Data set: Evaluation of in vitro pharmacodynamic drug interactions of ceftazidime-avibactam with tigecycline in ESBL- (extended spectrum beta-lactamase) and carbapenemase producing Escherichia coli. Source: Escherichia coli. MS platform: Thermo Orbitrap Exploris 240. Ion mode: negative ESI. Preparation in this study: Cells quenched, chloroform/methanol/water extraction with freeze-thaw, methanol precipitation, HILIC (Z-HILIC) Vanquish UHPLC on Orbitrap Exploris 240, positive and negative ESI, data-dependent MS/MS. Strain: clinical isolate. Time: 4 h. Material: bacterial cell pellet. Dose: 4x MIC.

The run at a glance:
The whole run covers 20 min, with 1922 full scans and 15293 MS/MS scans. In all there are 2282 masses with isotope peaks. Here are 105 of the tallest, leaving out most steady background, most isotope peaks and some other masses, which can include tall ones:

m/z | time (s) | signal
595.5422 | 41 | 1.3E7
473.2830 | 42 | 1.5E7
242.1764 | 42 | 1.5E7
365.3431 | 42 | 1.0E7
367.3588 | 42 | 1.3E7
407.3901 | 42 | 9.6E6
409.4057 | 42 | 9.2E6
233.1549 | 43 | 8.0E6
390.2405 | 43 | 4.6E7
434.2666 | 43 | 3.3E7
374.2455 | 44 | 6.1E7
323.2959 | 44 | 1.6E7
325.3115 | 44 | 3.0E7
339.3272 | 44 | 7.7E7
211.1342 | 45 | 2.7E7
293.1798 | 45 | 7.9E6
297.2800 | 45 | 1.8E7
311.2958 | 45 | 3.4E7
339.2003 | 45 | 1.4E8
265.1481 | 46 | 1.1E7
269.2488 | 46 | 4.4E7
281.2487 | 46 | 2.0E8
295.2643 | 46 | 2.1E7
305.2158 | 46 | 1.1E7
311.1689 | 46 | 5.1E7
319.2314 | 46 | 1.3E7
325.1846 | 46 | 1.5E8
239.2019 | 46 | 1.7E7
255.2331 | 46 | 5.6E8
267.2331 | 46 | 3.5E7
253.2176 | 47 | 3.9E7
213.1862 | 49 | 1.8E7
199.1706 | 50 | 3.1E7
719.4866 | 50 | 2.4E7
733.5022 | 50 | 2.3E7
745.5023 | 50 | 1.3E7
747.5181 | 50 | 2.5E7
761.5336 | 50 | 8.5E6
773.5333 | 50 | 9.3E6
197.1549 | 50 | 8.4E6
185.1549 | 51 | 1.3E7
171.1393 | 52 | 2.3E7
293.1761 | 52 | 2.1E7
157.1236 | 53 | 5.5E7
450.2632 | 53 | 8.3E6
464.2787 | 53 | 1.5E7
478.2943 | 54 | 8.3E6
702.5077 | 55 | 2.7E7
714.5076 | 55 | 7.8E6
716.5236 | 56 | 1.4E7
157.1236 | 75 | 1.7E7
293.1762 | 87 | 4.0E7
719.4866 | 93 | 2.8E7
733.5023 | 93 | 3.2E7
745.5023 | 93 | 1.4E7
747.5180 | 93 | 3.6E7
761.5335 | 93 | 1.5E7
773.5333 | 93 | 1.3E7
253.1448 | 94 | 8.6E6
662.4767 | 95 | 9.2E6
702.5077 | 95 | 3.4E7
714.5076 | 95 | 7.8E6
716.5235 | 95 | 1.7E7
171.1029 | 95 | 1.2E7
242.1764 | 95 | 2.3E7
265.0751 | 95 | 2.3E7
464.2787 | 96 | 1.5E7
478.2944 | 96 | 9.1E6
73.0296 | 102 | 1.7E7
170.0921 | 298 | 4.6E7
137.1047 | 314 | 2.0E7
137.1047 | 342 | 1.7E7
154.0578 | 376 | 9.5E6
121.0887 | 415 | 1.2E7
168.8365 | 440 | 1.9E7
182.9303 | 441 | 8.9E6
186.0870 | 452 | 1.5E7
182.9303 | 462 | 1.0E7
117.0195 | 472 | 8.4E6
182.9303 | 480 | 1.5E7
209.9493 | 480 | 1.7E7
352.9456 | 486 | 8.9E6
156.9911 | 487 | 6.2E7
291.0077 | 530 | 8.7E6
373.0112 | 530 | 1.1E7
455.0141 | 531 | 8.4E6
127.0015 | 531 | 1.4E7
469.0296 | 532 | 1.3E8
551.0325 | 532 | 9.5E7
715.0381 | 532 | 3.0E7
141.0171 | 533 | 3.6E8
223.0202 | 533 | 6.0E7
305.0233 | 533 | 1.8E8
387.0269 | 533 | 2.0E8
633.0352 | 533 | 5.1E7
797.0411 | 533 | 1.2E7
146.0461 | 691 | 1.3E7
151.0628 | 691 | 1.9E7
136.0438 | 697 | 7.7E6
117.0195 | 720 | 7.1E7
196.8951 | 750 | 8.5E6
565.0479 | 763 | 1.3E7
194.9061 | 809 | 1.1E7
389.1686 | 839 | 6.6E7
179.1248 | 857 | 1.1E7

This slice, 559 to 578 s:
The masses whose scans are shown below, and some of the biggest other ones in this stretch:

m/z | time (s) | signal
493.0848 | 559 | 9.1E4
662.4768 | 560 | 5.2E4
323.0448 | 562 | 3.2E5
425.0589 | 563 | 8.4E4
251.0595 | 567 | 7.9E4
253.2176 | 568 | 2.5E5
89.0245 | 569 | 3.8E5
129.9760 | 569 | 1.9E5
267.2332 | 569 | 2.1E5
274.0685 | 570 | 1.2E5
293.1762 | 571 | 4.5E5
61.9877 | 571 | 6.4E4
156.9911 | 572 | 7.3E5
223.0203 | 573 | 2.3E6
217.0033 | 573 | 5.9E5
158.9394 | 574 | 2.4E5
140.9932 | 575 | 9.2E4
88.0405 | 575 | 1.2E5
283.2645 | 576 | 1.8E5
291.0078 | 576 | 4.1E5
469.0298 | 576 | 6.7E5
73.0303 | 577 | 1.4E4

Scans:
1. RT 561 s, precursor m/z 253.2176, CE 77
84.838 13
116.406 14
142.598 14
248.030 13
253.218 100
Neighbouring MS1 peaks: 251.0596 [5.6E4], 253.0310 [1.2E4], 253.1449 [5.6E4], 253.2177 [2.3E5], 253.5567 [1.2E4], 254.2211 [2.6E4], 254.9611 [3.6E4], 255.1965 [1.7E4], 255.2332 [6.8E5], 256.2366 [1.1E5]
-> Tentative composition C16H29O2-. This scan alone may not settle the call.

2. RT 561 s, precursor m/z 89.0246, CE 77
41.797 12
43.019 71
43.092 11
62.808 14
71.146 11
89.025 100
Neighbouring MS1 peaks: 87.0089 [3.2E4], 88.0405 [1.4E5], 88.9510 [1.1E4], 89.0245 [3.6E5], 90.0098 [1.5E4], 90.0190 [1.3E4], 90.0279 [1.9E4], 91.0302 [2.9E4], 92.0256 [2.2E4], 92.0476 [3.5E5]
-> Ion formula C3H5O3-; adduct and structure open. This scan alone may not settle the call. Estimated probability 0.98.
Annotated peaks: 89.025: precursor | 43.019: C2H3O- loss of CH2O2

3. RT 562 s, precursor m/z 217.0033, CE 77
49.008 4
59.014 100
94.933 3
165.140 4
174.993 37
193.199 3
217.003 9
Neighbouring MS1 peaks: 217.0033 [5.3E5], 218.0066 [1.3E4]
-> Losses from the precursor: C2H2O to 174.993. Candidate ion formulas, none certain: C4H11O6P2-, score 0.39.

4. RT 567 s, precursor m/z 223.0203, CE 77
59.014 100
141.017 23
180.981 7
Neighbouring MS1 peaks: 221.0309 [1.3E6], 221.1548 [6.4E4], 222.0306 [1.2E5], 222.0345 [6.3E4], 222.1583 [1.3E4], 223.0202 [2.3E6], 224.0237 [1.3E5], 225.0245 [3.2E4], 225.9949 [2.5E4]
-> Likely salt cluster ion: C6H9O6Na2-. Estimated probability 0.97.

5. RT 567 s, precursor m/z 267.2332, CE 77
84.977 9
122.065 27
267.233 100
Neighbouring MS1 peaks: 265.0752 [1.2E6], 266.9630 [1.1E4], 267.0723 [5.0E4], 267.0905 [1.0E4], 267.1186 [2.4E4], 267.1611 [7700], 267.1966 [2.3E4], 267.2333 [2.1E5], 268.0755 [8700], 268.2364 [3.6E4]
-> Tentative composition C17H31O2-. This scan alone may not settle the call.

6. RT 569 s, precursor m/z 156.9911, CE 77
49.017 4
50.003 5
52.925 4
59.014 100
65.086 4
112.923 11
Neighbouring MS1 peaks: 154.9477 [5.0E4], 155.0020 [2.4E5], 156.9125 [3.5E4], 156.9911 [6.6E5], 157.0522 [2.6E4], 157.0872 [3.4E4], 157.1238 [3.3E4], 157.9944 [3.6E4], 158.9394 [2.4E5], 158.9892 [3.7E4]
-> Losses from the precursor: H3PO4 to 59.014.

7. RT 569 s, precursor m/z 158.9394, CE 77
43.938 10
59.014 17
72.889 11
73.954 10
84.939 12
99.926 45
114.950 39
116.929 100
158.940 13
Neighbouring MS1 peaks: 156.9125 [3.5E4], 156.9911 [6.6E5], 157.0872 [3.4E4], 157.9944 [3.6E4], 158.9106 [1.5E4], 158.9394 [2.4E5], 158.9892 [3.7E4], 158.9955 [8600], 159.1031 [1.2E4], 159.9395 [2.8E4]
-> Likely inorganic or metal-containing ion. Estimated probability 0.80.

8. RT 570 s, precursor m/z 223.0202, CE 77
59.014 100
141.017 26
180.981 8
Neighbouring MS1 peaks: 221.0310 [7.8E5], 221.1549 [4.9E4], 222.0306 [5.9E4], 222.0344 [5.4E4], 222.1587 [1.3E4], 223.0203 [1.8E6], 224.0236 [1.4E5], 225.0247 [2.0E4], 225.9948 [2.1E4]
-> Likely salt cluster ion: C6H9O6Na2-. Estimated probability 0.97.

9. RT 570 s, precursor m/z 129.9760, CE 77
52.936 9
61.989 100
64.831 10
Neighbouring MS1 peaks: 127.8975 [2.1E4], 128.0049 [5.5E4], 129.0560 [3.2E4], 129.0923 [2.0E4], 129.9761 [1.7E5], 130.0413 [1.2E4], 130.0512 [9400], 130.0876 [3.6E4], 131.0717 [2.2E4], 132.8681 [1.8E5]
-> Likely salt cluster ion: CHNO5Na-. This scan alone may not settle the call. Estimated probability 0.95.

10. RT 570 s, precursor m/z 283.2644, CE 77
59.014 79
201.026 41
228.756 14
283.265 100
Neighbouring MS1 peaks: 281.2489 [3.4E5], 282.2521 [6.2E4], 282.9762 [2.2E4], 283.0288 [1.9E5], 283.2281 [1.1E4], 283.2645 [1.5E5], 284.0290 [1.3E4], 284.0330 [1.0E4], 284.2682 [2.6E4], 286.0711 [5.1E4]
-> C18H35O2-; most likely C18H36O2 as [M-H]-. No structure assigned. Estimated probability 0.78. The spectrum may be mixed.
Chance of each structure for C18H36O2 [M-H]-: Palmityl acetate, CCCCCCCCCCCCCCCCOC(C)=O: 34% | other: 66%
Annotated peaks: 283.265: precursor | 59.014: C2H3O2-

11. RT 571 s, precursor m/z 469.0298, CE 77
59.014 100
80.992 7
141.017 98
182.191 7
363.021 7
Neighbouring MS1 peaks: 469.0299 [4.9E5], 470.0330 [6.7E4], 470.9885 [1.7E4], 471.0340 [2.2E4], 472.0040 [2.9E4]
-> Likely salt cluster ion: C12H18O12Na5-. This scan alone may not settle the call. Estimated probability 0.71.

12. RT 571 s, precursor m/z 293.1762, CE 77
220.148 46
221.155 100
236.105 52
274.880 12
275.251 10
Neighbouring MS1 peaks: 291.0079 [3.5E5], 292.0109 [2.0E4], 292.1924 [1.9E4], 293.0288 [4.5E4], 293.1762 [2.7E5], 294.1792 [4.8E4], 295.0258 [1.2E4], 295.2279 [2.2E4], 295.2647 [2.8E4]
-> Candidate ion formulas, none certain: C17H25O4-, score 0.88.

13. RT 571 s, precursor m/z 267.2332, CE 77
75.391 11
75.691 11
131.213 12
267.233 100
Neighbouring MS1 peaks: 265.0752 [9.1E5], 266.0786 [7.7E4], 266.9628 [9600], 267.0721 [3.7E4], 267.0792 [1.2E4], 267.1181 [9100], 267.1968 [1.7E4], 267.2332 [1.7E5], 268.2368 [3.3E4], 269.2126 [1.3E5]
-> Tentative composition C17H31O2-. This scan alone may not settle the call.

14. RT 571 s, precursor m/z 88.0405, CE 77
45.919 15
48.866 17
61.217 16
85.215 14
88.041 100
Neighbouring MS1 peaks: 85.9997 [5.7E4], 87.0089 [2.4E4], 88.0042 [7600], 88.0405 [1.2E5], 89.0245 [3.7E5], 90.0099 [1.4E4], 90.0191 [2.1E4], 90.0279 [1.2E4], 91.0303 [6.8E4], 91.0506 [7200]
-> Ion formula C3H6NO2-; adduct and structure open. This scan alone may not settle the call.

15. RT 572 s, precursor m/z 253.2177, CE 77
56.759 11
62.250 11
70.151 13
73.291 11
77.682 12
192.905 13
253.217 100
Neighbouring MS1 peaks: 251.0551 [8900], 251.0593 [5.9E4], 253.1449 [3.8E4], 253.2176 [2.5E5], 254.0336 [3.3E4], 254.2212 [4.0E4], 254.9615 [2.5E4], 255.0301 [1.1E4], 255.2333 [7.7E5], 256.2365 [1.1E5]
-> Ion formula C16H29O2-; adduct and structure open. This scan alone may not settle the call.

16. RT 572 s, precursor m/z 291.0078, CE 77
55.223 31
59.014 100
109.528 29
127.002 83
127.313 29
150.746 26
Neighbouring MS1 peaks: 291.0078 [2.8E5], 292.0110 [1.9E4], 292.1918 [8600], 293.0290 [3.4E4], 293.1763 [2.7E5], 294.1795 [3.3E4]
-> Ion formula C7H14Cl2N2O4P-; adduct and structure open. This scan alone may not settle the call. Some main peaks are unassigned, so the spectrum may be mixed.

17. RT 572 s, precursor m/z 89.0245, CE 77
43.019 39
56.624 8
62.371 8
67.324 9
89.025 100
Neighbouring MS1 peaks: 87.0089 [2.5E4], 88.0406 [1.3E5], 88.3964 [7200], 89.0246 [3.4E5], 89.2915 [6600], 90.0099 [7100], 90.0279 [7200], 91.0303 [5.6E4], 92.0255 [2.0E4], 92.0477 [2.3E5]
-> Ion formula C3H5O3-; adduct and structure open. This scan alone may not settle the call. Estimated probability 0.98.
Annotated peaks: 89.025: precursor | 43.019: C2H3O- loss of CH2O2

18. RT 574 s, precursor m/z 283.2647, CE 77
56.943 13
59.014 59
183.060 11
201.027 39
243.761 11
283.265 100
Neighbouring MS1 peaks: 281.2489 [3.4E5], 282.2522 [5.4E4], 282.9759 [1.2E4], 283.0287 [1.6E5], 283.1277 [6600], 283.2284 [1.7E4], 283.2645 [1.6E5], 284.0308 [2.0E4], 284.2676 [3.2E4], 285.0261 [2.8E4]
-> C18H35O2-; most likely C18H36O2 as [M-H]-. No structure assigned. The spectrum may be mixed.

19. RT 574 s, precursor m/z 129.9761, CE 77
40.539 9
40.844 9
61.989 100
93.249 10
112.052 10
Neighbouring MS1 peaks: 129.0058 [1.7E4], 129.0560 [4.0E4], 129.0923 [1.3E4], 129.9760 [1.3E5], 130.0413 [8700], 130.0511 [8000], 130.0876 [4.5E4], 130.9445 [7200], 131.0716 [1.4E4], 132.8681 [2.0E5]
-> Likely salt cluster ion: CHNO5Na-. This scan alone may not settle the call. Estimated probability 0.95.

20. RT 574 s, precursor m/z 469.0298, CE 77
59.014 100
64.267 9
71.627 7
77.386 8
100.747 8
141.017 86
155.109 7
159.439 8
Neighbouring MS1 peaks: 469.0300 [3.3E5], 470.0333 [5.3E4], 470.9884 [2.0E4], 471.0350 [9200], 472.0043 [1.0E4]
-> Likely salt cluster ion: C12H18O12Na5-. This scan alone may not settle the call. Estimated probability 0.90.

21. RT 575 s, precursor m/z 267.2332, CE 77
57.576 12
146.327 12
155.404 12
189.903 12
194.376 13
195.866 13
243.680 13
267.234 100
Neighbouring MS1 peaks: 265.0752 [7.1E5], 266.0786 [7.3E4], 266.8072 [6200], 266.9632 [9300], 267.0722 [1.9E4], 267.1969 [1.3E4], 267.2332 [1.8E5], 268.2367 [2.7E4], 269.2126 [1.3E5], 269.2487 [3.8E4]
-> Tentative composition C17H31O2-. This scan alone may not settle the call.

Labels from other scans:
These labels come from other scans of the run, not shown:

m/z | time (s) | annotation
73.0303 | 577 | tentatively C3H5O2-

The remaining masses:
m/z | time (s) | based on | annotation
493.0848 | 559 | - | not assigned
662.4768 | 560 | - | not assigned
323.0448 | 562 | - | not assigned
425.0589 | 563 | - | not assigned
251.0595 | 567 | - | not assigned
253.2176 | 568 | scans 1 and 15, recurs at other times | tentatively C16H29O2- (perhaps background, or a peak's tail)
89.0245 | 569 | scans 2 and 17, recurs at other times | probably C3H5O3- (perhaps background, or a peak's tail)
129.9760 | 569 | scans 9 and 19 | probably a salt cluster ion
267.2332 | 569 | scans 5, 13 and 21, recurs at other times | tentatively C17H31O2- (perhaps background, or a peak's tail)
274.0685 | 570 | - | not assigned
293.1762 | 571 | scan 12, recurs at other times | not assigned (perhaps background, or a peak's tail)
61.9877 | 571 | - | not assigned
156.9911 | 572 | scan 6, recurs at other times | not assigned (perhaps background, or a peak's tail)
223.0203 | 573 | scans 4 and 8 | probably a salt cluster ion
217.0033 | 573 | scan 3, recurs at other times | not assigned (perhaps background, or a peak's tail)
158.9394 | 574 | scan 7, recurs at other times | probably an inorganic or metal-containing ion (perhaps background, or a peak's tail)
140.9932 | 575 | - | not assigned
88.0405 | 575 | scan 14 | probably C3H6NO2-
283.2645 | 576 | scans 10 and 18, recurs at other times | probably C18H36O2 [M-H]- (the spectrum may be mixed) (perhaps background, or a peak's tail)
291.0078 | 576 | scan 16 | probably C7H14Cl2N2O4P- (the spectrum may be mixed)
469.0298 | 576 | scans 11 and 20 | probably a salt cluster ion